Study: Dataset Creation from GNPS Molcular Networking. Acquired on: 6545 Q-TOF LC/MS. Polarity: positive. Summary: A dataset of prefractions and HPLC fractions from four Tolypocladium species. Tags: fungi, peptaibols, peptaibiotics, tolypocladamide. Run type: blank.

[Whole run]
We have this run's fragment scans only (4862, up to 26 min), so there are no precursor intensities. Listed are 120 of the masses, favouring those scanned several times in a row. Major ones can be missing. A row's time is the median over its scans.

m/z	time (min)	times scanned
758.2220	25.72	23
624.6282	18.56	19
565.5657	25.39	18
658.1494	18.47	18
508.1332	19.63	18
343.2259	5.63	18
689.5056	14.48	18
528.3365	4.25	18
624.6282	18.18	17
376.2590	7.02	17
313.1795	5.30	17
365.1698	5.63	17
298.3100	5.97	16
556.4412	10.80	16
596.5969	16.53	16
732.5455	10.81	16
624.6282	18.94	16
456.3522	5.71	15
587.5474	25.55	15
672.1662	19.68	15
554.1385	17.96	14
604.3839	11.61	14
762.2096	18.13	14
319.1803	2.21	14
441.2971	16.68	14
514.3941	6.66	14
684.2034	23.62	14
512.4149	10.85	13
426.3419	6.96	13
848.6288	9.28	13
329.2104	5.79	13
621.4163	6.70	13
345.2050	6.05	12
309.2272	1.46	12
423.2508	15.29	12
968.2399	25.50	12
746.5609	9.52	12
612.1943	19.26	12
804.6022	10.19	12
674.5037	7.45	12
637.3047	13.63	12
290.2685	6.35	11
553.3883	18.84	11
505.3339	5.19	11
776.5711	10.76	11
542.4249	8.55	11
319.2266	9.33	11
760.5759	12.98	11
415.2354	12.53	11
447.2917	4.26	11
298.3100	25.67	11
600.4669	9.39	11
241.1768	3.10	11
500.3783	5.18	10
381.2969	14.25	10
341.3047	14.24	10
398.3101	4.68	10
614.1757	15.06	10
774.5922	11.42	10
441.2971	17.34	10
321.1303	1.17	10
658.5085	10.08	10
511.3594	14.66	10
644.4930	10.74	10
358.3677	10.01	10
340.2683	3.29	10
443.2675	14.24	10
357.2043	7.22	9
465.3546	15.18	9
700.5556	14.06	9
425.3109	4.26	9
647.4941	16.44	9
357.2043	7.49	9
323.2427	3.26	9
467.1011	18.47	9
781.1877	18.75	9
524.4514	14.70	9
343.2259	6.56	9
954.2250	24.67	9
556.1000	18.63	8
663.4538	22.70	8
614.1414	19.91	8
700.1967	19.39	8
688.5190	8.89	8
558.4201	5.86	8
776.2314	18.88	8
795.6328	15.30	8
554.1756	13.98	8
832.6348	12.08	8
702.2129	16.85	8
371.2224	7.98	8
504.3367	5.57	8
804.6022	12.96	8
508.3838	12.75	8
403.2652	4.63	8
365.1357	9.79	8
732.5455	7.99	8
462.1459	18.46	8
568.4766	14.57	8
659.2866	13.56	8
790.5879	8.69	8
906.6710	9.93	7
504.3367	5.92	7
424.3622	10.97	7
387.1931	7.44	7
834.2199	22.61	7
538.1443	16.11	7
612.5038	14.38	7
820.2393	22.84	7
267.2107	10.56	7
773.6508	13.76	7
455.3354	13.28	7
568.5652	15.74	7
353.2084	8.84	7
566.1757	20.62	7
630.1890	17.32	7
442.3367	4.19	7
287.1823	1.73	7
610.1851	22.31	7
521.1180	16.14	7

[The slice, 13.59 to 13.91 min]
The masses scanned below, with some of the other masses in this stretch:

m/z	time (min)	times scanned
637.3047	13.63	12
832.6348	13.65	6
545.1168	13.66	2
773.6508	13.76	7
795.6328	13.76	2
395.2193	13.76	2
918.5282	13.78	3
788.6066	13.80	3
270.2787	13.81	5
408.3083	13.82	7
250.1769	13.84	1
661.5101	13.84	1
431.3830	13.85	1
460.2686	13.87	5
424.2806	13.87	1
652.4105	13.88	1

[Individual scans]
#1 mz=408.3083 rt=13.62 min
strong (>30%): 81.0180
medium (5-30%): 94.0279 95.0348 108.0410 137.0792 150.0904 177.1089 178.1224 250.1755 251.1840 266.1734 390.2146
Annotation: Fragments with one fitting formula: 95.0348 C3H3N4+. Formula candidates: C24H42NO4+ 0.28. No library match.

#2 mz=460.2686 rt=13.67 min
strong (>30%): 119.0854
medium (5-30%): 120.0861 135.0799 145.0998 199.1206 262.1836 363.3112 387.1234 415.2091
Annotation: Ion formula probably C26H38NO6+. This scan alone may not settle the call.
Fragment ions: 119.0854 C9H11+; 135.0799 C9H11O+; 415.2091 C24H31O6+ (C2H7N lost)

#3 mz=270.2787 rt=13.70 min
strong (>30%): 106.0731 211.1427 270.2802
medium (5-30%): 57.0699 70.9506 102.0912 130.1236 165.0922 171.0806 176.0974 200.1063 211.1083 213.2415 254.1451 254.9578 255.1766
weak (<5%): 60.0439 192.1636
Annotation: Ion formula probably C17H36NO+. This scan alone may not settle the call. Some main peaks are unassigned, so the spectrum may be mixed.

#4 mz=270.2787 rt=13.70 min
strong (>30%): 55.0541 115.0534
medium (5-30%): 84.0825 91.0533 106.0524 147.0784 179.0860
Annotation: Ion formula probably C17H36NO+.

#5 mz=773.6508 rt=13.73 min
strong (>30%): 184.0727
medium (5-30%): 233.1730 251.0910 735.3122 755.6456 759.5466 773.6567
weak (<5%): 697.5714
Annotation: Fragments are those of a sphingomyelin. Mass fits SM 39:1;O2, C44H89N2O6P, as [M+H]+. Sum composition; the individual chains are not resolved.
Fragment ions: 184.0727 C5H15NO4P+; 755.6456 C44H88N2O5P+ (H2O lost); 773.6567 C44H90N2O6P+ (precursor)

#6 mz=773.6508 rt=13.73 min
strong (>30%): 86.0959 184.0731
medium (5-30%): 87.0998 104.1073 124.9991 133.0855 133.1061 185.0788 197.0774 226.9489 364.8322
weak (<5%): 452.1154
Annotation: Level 3: SM 39:1;O2 | C44H89N2O6P | [M+H]+.
Fragment ions: 86.0959 C5H12N+; 104.1073 C5H14NO+; 124.9991 C2H6O4P+; 184.0731 C5H15NO4P+

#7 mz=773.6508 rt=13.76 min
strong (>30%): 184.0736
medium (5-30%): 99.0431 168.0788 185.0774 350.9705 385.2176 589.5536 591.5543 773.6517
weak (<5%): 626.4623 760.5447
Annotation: SM 39:1;O2, C44H89N2O6P, [M+H]+; sphingomyelin by its class-specific fragments. Sum composition; the individual chains are not resolved.
Fragment ions: 99.0431 C5H7O2+; 168.0788 C5H15NO3P+; 184.0736 C5H15NO4P+; 591.5543 C34H76N2O3P+ (C10H14O3 lost); 773.6517 C44H90N2O6P+ (precursor)

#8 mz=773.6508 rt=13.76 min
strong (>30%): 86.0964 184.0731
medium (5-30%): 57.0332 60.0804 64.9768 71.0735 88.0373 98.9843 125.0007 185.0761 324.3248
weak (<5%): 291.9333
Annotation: Lipid: SM 39:1;O2 (C44H89N2O6P, [M+H]+).
Fragment ions: 57.0332 C3H5O+; 60.0804 C3H10N+; 86.0964 C5H12N+; 98.9843 H4O4P+; 184.0731 C5H15NO4P+; 324.3248 C21H42NO+

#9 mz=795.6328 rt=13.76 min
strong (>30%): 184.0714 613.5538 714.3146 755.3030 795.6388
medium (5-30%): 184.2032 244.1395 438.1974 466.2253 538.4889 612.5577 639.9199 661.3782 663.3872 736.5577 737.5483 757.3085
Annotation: Comes out with scan 5, and together they fit one molecule, C44H89N2O6P, as [M+H]+ there and [M+Na]+ here. The ion is then C44H89N2NaO6P+.

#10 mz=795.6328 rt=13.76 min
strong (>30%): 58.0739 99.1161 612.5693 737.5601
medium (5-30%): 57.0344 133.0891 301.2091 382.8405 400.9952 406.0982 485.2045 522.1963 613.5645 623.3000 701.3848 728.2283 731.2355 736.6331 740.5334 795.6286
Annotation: Elutes with scan 5, and together they fit one molecule, C44H89N2O6P, as [M+H]+ there and [M+Na]+ here. Likely the lipid SM 39:1;O2 (C44H89N2O6P, [M+Na]+). This ion alone may not settle the call.
Fragment ions: 57.0344 C3H5O+; 99.1161 C7H15+; 736.6331 C43H88NNaO4P+ (CHNO2 lost); 737.5601 C40H79N2NaO6P+ (C4H10 lost); 795.6286 C44H89N2NaO6P+ (precursor)

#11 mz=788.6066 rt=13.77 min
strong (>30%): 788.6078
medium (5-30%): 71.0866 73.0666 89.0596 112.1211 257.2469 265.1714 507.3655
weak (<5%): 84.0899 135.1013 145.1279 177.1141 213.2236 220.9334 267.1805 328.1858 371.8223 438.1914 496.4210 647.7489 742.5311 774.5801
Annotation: Ion formula probably C40H86NO13+. This scan alone may not settle the call.

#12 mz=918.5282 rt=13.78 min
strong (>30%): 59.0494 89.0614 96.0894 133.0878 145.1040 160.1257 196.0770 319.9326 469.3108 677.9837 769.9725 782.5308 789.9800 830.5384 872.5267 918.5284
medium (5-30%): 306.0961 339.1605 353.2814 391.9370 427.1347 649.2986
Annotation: Neutral losses: CH2O2 to 872.5267. Fragments with one fitting formula: 59.0494 C3H7O+. No formula scored well. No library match.

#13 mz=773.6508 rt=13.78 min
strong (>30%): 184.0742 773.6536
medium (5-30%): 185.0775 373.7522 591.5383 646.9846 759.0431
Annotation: Fragments are those of a sphingomyelin. Mass fits SM 39:1;O2, C44H89N2O6P, as [M+H]+. Only the total of carbons and double bonds is known.
Fragment ions: 184.0742 C5H15NO4P+; 773.6536 C44H90N2O6P+ (precursor)

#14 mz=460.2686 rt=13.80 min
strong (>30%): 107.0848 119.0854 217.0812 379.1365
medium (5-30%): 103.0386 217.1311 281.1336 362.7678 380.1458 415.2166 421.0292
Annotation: Ion formula probably C26H38NO6+. This scan alone may not settle the call. Some main peaks are unassigned, so the spectrum may be mixed.

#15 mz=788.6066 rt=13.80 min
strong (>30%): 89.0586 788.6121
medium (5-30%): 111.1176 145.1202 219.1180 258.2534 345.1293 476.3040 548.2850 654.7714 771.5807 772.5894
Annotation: Ion formula probably C40H86NO13+. This scan alone may not settle the call.

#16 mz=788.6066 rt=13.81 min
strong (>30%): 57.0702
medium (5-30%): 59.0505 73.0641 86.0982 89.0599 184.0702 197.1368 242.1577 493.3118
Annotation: Ion formula probably C40H86NO13+.
Fragment ions: 57.0702 C4H9+; 73.0641 C4H9O+; 89.0599 C4H9O2+
Ranked candidates for C40H82O13 [M+NH4]+: CCCCCCCCCCCCCCCCOCCOCCOCCOCCOCCOCCOCCOCCOCCOCCOCCOCCO, p=0.43; CCCCCCCCCCCCC(CC)COCCOCCOCCOCCOCCOCCOCCOCCOCCOCCOCCOCCO, p=0.03; CCCCCCCCCCCCOCCOCCOCCOCCOCCOCCOCCOCCOCCOCCOCCOCCOCCCC, p=0.03; something else, p=0.51

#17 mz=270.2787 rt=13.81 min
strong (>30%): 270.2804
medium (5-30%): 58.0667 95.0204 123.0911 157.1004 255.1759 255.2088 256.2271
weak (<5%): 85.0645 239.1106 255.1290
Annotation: No formula scored well. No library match.

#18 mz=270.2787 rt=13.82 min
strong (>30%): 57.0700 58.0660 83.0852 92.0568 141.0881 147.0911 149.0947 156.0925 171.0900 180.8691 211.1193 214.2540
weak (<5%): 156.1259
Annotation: Fragments with one fitting formula: 83.0852 C6H11+, 58.0660 C3H8N+, 57.0700 C4H9+. No formula scored well. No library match.

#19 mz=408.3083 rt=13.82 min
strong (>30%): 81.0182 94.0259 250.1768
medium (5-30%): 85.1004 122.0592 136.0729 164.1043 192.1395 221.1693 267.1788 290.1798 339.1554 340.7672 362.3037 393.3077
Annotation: Fragments with one fitting formula: 85.1004 C6H13+. Formula candidates: C22H43NNaO4+ 0.09. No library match.

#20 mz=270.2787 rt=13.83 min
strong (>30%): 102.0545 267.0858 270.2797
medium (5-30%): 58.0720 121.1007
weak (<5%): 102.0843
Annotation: No formula scored well. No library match.

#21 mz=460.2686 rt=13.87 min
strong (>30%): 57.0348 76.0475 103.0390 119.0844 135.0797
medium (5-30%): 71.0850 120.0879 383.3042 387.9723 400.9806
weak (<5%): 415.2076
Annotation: Ion formula probably C26H38NO6+.
Fragment ions: 71.0850 C5H11+; 103.0390 C4H7O3+; 119.0844 C9H11+; 135.0797 C9H11O+

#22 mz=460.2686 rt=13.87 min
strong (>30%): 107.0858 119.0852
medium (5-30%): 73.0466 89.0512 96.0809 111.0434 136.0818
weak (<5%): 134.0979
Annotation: Ion formula probably C26H38NO6+. This scan alone may not settle the call.
Fragment ions: 96.0809 C6H10N+; 107.0858 C8H11+; 111.0434 C6H7O2+; 119.0852 C9H11+

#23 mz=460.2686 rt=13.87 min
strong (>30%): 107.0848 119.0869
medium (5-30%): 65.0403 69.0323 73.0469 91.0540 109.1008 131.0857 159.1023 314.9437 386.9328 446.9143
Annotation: Ion formula probably C26H38NO6+. This scan alone may not settle the call.
Fragment ions: 91.0540 C7H7+; 107.0848 C8H11+; 109.1008 C8H13+; 131.0857 C10H11+; 159.1023 C8H15O3+

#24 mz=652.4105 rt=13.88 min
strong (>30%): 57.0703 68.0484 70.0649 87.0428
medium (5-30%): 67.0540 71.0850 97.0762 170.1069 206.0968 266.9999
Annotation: Fragments with one fitting formula: 97.0762 C5H9N2+, 71.0850 C5H11+, 70.0649 C4H8N+, 67.0540 C5H7+, 57.0703 C4H9+. No formula scored well. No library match.

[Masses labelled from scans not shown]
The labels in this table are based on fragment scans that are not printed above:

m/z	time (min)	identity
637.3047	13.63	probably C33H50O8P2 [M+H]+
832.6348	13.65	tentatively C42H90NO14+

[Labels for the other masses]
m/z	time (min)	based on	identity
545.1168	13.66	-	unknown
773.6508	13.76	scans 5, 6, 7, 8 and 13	SM 39:1;O2, C44H89N2O6P [M+H]+
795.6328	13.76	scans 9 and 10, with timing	probably [M+Na]+ of the molecule that gives 773.6508 (SM 39:1;O2)
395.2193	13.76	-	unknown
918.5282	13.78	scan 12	unknown
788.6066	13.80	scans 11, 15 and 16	tentatively C40H86NO13+
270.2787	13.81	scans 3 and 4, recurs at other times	tentatively C17H36NO+ (the spectrum may be mixed) (perhaps background, or a peak's tail)
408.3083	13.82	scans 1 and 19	unknown
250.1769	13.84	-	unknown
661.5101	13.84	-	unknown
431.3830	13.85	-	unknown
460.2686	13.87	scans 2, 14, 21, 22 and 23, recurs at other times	tentatively C26H38NO6+ (perhaps background, or a peak's tail)
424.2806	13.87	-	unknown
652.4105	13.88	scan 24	unknown

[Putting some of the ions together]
- At 13.76 min, 2 masses probably come from one molecule, SM 39:1;O2 (C44H89N2O6P): 773.6508 [M+H]+ and 795.6328 [M+Na]+.